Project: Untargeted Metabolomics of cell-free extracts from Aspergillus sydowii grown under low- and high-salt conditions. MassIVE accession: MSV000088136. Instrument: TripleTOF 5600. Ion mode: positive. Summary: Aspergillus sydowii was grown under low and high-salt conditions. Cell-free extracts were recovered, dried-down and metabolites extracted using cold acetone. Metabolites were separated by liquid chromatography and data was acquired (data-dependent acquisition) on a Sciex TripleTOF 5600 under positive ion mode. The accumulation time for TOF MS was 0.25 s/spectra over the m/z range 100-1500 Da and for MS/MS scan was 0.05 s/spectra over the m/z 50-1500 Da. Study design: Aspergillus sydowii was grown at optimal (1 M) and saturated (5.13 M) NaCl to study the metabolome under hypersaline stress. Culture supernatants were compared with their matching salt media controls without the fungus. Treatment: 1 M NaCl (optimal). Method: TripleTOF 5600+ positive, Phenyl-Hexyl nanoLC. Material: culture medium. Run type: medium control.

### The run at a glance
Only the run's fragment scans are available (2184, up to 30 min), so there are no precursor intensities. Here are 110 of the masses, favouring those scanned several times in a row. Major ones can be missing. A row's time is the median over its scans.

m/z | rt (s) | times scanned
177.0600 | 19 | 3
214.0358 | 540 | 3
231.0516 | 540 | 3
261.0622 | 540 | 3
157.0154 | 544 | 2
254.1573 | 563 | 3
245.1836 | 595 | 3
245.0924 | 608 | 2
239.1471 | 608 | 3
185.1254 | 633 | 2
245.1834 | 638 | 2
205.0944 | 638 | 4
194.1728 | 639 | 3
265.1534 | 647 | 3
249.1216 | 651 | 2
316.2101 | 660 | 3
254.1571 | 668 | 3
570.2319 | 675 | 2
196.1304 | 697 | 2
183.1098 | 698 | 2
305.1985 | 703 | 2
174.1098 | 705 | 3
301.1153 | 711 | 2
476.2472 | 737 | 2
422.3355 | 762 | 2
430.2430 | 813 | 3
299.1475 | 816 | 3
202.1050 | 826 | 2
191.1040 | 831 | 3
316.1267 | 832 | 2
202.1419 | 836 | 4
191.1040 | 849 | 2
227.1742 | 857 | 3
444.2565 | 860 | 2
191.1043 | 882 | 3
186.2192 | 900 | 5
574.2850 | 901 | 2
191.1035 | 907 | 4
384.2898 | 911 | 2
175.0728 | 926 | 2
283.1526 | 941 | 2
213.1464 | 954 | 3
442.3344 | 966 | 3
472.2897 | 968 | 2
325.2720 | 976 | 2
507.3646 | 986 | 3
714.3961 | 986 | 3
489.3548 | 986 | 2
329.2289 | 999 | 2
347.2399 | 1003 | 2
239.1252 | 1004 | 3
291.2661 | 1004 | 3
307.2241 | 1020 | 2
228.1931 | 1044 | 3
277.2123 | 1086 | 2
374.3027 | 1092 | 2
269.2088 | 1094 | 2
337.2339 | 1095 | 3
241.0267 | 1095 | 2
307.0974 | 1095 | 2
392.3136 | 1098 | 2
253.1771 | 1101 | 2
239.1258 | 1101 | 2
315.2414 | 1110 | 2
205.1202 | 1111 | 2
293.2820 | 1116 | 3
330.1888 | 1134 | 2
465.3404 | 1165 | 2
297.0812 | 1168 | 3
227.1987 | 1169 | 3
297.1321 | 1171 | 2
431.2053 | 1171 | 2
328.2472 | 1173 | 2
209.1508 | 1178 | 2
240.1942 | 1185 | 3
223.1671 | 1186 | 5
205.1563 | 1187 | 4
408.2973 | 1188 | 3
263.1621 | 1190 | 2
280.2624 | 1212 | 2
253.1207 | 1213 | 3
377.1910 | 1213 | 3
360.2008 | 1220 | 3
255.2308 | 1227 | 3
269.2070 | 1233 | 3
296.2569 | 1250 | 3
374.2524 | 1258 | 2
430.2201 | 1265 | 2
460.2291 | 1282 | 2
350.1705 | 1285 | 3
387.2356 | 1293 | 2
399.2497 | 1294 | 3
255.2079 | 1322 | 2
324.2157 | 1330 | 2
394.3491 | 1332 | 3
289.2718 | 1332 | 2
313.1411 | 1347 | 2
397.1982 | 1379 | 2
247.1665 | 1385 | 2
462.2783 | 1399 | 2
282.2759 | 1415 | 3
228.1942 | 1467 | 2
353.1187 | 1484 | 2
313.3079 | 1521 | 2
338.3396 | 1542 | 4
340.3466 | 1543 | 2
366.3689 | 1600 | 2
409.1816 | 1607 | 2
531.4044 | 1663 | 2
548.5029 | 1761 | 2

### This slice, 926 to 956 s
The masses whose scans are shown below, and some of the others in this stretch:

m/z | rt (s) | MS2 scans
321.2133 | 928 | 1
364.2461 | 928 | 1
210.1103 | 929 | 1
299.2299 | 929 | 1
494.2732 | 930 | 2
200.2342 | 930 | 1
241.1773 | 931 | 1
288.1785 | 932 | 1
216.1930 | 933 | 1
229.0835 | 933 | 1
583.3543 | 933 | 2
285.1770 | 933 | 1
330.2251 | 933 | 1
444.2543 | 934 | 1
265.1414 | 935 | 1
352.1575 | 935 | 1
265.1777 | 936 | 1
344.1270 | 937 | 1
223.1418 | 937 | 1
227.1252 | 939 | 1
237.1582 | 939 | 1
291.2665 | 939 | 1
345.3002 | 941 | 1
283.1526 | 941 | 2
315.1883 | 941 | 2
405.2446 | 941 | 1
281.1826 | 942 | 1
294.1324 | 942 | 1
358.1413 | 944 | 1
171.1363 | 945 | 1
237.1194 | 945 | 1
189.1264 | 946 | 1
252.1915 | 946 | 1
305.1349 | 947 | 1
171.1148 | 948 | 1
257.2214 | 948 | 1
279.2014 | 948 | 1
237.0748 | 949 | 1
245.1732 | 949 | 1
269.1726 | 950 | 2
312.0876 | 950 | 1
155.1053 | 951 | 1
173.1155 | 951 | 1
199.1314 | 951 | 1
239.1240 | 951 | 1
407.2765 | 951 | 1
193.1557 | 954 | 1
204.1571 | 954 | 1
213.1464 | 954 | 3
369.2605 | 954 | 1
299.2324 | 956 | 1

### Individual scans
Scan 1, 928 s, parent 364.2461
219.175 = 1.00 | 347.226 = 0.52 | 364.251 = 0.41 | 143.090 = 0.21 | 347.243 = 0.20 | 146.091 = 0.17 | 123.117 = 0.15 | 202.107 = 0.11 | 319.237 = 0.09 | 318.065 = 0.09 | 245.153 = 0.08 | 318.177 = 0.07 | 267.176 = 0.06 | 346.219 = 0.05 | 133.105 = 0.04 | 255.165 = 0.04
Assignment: The ion is C21H34NO4+. Estimated probability 0.94.
Peaks:
- 123.117 = C9H15+
- 202.107 = C9H16NO4+
- 219.175 = C15H23O+
- 245.153 = C16H21O2+
- 267.176 = C19H23O+
- 347.226 = C21H31O4+ (NH3 lost)
- 364.251 = precursor

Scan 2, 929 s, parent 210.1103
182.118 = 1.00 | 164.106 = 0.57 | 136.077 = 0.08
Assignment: The ion is C11H16NO3+. Estimated probability 1.00.
Peaks:
- 136.077 = C8H10NO+ (C3H6O2 lost)
- 164.106 = C10H14NO+ (CH2O2 lost)
- 182.118 = C10H16NO2+ (CO lost)

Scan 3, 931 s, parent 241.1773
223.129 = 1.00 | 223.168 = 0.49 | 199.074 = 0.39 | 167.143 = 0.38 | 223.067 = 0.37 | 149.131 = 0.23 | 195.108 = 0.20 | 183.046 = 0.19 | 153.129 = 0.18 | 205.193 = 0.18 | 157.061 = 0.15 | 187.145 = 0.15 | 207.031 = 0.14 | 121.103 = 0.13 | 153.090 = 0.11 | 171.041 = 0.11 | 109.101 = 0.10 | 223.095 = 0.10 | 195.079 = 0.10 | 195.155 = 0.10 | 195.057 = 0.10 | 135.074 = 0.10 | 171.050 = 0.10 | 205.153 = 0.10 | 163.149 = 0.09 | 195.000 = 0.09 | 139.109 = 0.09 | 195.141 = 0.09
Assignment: Losses from the precursor: H2O to 223.168. No confident formula. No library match.

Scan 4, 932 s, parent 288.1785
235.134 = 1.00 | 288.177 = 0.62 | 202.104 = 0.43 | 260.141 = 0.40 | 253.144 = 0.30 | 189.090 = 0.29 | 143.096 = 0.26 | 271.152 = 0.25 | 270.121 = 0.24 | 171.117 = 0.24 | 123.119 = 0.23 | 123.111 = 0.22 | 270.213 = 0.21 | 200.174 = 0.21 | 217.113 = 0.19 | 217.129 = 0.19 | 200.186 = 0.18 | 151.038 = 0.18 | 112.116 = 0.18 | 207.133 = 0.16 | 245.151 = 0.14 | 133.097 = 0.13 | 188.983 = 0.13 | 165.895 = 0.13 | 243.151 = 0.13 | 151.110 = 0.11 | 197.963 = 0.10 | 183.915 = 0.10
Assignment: Tentative composition C14H26NO5+. This ion alone may not settle the call.

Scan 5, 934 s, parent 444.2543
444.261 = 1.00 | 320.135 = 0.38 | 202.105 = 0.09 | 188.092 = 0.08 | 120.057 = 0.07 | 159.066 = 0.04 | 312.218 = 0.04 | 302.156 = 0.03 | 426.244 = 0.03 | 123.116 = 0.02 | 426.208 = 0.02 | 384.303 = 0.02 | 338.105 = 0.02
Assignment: Losses from the precursor: C5H8O4 to 312.218. Formula candidates: C20H39NNaO8+ 0.62. The first would be C20H39NO8 as [M+Na]+. Under C20H39NNaO8+: assigned product ions: 426.244 C20H37NNaO7+, 302.156 C12H25NNaO6+, 202.105 C7H17NNaO4+, 159.066 C7H11O4+. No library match.

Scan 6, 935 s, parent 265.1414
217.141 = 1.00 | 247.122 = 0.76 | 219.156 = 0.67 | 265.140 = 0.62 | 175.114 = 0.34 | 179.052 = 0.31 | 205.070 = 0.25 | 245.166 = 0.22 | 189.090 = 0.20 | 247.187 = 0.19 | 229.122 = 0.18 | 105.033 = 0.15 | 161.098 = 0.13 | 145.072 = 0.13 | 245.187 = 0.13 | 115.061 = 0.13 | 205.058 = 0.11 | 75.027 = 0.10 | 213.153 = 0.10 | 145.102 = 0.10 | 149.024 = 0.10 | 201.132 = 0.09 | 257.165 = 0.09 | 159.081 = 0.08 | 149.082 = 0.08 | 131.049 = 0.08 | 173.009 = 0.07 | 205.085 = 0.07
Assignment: The ion is C15H21O4+. This ion alone may not settle the call.

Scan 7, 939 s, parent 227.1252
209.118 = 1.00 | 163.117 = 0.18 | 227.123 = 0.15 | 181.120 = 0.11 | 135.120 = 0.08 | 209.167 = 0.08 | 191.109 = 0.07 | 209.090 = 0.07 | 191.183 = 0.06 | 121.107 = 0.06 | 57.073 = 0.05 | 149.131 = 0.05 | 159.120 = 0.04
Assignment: Likely formula C12H18O4 ([M+H]+, ion C12H19O4+). A better scan would help confirm this. Estimated probability 0.78.
Peaks:
- 191.109 = C12H15O2+ (2 H2O lost)
- 209.118 = C12H17O3+ (H2O lost)

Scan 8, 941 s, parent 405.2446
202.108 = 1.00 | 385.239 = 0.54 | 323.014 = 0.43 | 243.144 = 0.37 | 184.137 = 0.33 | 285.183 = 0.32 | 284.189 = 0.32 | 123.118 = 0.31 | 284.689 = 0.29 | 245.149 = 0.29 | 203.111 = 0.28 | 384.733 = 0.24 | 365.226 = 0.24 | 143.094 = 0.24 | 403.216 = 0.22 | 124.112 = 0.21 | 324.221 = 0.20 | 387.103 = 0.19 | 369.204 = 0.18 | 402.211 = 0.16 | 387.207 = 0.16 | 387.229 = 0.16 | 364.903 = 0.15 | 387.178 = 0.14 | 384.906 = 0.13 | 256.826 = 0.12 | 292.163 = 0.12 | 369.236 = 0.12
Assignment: Losses from the precursor: HF to 385.239. Small ions: 123.118 C9H15+. No confident formula. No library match.

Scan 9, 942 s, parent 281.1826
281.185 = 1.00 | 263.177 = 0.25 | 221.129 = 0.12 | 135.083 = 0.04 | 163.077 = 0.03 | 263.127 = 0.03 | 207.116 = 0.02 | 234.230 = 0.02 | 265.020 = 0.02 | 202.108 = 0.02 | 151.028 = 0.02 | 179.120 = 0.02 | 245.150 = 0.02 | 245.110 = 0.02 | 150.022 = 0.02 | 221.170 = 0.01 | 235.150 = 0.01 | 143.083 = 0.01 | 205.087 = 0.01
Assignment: Likely formula C15H24N2O3 ([M+H]+, ion C15H25N2O3+). A better scan would help confirm this. Estimated probability 0.71.
Peaks:
- 143.083 = C6H11N2O2+
- 163.077 = C10H11O2+
- 179.120 = C10H15N2O+
- 221.129 = C12H17N2O2+ (C3H8O lost)
- 263.177 = C15H23N2O2+ (H2O lost)
- 281.185 = precursor

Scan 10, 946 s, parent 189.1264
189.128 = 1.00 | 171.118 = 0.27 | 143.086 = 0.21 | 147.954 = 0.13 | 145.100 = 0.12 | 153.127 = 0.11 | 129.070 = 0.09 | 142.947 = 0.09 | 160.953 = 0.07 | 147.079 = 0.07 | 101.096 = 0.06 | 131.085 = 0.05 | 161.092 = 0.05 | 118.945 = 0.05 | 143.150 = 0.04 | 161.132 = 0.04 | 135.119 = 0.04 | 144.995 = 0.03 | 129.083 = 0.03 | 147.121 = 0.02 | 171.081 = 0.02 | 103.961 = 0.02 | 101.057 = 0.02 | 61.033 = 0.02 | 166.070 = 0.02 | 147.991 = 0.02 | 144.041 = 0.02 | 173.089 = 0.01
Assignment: Likely formula C13H16O ([M+H]+, ion C13H17O+). Estimated probability 0.86.
Peaks:
- 101.096 = C6H13O+ (C7H4 lost)
- 129.070 = C10H9+ (C3H8O lost)
- 131.085 = C10H11+ (C3H6O lost)
- 135.119 = C10H15+ (C3H2O lost)
- 143.086 = C11H11+ (C2H6O lost)
- 147.079 = C10H11O+ (C3H6 lost)
- 161.132 = C12H17+ (CO lost)
- 171.118 = C13H15+ (H2O lost)
- 189.128 = precursor

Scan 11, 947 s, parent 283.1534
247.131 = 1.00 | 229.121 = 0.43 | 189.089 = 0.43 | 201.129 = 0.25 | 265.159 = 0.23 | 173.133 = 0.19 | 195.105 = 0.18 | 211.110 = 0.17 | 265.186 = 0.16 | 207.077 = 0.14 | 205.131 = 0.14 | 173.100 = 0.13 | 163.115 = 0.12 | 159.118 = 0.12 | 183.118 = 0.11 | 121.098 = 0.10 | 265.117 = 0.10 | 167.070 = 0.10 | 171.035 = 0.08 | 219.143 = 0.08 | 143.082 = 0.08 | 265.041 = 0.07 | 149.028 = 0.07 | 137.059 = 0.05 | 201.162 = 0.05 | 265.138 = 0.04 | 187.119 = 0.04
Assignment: Likely formula C15H22O5 ([M+H]+, ion C15H23O5+). Estimated probability 0.90. Likely class: Prenol lipids.
Possible structures for C15H22O5 [M+H]+ (probability):
- artemisinin, CC1CCC2C(C)C(=O)OC3OC4(C)CCC1C32OO4: 0.25
- Hymenoxon, C=C1C(=O)OC2CC(C)C3CC(O)OC(O)C3(C)CC12: 0.03
- none of these: 0.72
Peaks:
- 137.059 = C8H9O2+
- 159.118 = C12H15+
- 167.070 = C9H11O3+
- 173.133 = C13H17+
- 183.118 = C14H15+
- 201.129 = C14H17O+
- 211.110 = C15H15O+
- 229.121 = C15H17O2+ (3 H2O lost)
- 247.131 = C15H19O3+ (2 H2O lost)

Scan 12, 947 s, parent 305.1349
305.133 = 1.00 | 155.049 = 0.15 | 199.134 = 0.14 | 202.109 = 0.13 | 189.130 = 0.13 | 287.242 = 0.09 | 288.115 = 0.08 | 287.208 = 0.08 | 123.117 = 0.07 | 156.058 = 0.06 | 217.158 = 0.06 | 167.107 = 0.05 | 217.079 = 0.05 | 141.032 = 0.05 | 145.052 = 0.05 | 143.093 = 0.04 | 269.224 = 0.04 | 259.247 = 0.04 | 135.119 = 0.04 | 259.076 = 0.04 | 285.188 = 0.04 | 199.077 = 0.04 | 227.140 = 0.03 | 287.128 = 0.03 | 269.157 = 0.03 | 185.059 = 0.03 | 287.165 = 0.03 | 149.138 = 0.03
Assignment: Losses from the precursor: H2O to 287.128. Small ions: 135.119 C10H15+. No confident formula. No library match.

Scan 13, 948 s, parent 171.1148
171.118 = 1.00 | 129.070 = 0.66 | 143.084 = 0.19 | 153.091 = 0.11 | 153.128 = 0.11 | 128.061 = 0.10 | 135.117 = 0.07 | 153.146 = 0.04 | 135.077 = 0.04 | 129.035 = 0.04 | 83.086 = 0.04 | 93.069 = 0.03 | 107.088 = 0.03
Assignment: Comes out with scan 10, and together they fit one molecule, C13H16O, as [M+H]+ there and [M+H-H2O]+ here. That would make the ion C13H15+.
Peaks:
- 83.086 = C6H11+ (C7H4 lost)
- 93.069 = C7H9+ (C6H6 lost)
- 129.070 = C10H9+ (C3H6 lost)
- 171.118 = precursor

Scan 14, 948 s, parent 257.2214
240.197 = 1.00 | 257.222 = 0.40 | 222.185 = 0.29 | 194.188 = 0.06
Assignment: The ion is C14H29N2O2+. Estimated probability 0.98. Likely class: Fatty Acyls.
Possible structures for C14H28N2O2 [M+H]+ (probability):
- tetradecanediamide, NC(=O)CCCCCCCCCCCCC(N)=O: 0.24
- none of these: 0.76
Peaks:
- 222.185 = C14H24NO+ (H2O + NH3 lost)
- 240.197 = C14H26NO2+ (NH3 lost)
- 257.222 = precursor

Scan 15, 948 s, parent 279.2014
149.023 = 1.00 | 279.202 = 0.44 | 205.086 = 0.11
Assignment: The ion is C14H28N2NaO2+. This ion alone may not settle the call.

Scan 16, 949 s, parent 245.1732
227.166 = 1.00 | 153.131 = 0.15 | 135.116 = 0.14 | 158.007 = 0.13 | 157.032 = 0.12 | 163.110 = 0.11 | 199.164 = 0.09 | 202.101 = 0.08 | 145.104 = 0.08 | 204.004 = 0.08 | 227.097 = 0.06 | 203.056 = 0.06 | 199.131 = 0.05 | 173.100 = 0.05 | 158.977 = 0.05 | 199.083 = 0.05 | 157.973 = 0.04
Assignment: Tentative composition C13H25O4+. This ion alone may not settle the call. Estimated probability 0.88.
Peaks:
- 135.116 = C10H15+
- 227.166 = C13H23O3+ (H2O lost)

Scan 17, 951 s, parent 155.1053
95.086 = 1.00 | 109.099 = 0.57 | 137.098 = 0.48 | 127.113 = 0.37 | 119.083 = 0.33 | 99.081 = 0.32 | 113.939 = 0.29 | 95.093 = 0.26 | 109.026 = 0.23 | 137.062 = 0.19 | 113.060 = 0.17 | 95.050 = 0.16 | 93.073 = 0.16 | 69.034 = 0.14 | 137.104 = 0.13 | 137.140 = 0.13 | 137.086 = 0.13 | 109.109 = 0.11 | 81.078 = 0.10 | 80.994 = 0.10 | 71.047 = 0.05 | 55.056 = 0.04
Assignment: Losses from the precursor: CO to 127.113, C3H6 to 113.060, C2H4O2 to 95.086. No confident formula. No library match.

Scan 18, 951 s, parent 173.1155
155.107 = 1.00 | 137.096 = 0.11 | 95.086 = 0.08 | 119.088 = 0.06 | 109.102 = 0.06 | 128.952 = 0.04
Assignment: Likely formula C9H16O3 ([M+H]+, ion C9H17O3+). Estimated probability 0.95.
Possible structures for C9H16O3 [M+H]+ (probability):
- 4-oxononanoic acid, CCCCCC(=O)CCC(=O)O: 0.15
- 6-(2-hydroxybutyl)oxan-2-one, CCC(O)CC1CCCC(=O)O1: 0.06
- none of these: 0.79
Peaks:
- 95.086 = C7H11+ (C2H6O3 lost)
- 109.102 = C8H13+ (CH2O2 + H2O lost)
- 137.096 = C9H13O+ (2 H2O lost)
- 155.107 = C9H15O2+ (H2O lost)

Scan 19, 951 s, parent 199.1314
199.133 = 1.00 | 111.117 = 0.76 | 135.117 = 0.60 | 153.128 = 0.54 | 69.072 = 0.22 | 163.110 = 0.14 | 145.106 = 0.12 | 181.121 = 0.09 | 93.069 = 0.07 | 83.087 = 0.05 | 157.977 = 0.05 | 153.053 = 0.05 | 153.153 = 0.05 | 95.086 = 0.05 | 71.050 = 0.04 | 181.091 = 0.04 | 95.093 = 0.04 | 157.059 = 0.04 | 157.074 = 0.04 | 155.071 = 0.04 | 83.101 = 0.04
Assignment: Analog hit: Sebacic acid | O=C(O)CCCCCCCCC(=O)O | [M+H-H2O]+ | delta +14.0157 | +CH2. (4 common, 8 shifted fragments) That gives C11H19O3+. The scaffold is a hypothesis.
Peaks:
- 69.072 = C5H9+
- 83.087 = C6H11+
- 93.069 = C7H9+
- 95.086 = C7H11+
- 111.117 = C8H15+ (C3H4O3 lost)
- 135.117 = C10H15+ (CH2O2 + H2O lost)
- 153.128 = C10H17O+ (CH2O2 lost)
- 181.121 = C11H17O2+ (H2O lost)
- 199.133 = precursor

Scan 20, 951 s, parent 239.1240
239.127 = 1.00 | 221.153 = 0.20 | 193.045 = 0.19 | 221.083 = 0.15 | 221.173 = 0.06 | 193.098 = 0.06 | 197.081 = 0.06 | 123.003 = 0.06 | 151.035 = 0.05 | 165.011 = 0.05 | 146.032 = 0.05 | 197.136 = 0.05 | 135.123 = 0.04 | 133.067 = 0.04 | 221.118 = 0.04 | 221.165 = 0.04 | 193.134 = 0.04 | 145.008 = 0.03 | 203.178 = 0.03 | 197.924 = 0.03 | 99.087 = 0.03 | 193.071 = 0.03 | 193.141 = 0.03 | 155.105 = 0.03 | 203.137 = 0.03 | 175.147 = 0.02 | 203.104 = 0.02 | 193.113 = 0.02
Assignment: The ion is C11H20NaO4+. This ion alone may not settle the call.

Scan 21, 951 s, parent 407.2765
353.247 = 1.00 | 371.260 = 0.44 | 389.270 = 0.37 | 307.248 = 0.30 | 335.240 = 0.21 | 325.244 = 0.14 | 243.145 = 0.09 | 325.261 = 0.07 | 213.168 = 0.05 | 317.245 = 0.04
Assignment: [M+H]+ of C24H38O5; best candidate, uncertain: 3-alpha-7-beta-12-keto, CC(CCC(=O)O)C1CCC2C3C(O)CC4CC(O)CCC4(C)C3CC(=O)C12C. Estimated probability 0.52.
Possible structures for C24H38O5 [M+H]+ (probability):
- 3-alpha-7-beta-12-keto, CC(CCC(=O)O)C1CCC2C3C(O)CC4CC(O)CCC4(C)C3CC(=O)C12C: 0.52
- 3alpha,12beta-Dihydroxy-11-oxo-5beta-cholan-24-oic Acid, CC(CCC(=O)O)C1CCC2C3CCC4CC(O)CCC4(C)C3C(=O)C(O)C12C: 0.04
- 3alpha,9alpha-Dihydroxy-11-oxo-5beta-cholan-24-oic Acid, CC(CCC(=O)O)C1CCC2C3CCC4CC(O)CCC4(C)C3(O)C(=O)CC12C: 0.03
- CC(CCC(=O)O)C1CCC2C3C(O)C(=O)C4CC(O)CCC4(C)C3CCC12C: 0.03
- none of these: 0.38
Peaks:
- 307.248 = C16H35O5+
- 335.240 = C24H31O+
- 353.247 = C24H33O2+ (3 H2O lost)
- 371.260 = C24H35O3+ (2 H2O lost)
- 389.270 = C24H37O4+ (H2O lost)

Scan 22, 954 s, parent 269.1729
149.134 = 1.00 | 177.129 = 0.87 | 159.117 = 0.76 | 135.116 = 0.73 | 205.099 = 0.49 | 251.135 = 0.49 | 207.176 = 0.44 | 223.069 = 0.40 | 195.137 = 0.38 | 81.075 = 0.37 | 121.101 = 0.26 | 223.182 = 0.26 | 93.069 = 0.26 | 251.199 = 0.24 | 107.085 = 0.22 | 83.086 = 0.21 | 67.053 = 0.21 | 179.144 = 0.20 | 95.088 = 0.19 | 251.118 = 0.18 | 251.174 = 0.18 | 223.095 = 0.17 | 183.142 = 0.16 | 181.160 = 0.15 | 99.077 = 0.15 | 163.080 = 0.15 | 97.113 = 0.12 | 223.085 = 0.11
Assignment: Tentative composition C15H25O4+. Estimated probability 0.85.
Peaks:
- 67.053 = C5H7+
- 83.086 = C6H11+
- 93.069 = C7H9+
- 107.085 = C8H11+
- 121.101 = C9H13+
- 135.116 = C10H15+
- 149.134 = C11H17+
- 159.117 = C12H15+
- 177.129 = C12H17O+ (C3H8O3 lost)
- 179.144 = C12H19O+ (C3H6O3 lost)
- 181.160 = C12H21O+ (C3H4O3 lost)
- 195.137 = C12H19O2+ (C3H6O2 lost)
- 207.176 = C14H23O+ (CH2O3 lost)

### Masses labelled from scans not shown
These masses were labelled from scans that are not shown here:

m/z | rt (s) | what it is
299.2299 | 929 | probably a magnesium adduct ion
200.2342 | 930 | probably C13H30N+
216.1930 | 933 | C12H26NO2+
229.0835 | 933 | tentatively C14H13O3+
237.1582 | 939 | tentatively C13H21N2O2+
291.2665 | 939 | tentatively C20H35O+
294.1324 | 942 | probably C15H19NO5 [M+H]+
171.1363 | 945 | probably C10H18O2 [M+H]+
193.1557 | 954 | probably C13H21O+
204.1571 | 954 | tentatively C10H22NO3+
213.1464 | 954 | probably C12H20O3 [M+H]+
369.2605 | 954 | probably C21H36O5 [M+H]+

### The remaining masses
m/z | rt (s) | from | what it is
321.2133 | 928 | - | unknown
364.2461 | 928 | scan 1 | C21H34NO4+
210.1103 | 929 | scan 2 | C11H16NO3+
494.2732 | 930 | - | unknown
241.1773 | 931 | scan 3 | unknown
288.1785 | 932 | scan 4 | tentatively C14H26NO5+
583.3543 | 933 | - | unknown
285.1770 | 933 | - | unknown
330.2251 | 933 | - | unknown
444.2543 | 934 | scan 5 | unknown
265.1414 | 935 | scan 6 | probably C15H21O4+
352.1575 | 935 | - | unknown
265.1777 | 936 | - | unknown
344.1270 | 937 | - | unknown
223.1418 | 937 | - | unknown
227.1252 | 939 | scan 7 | probably C12H18O4 [M+H]+
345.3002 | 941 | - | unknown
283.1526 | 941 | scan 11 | probably C15H22O5 [M+H]+
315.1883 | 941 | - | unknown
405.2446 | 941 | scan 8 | unknown
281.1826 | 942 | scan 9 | probably C15H24N2O3 [M+H]+
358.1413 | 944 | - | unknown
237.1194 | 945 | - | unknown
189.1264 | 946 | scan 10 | probably C13H16O [M+H]+
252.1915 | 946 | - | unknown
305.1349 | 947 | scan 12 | unknown
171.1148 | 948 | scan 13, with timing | probably [M+H-H2O]+ of the molecule that gives 189.1264 (C13H16O)
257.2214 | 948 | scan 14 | C14H29N2O2+
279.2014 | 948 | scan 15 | probably C14H28N2NaO2+
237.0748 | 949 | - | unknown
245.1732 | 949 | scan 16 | tentatively C13H25O4+
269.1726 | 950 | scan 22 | tentatively C15H25O4+
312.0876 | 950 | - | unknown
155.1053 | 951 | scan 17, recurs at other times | unknown (perhaps background, or a peak's tail)
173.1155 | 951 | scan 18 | probably C9H16O3 [M+H]+
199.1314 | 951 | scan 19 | C11H19O3+
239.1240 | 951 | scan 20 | probably C11H20NaO4+
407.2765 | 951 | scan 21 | tentatively 3-alpha-7-beta-12-keto, C24H38O5 [M+H]+
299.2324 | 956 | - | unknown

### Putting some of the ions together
- At 946 s, 2 masses probably come from one molecule, C13H16O: 189.1264 [M+H]+ and 171.1148 [M+H-H2O]+.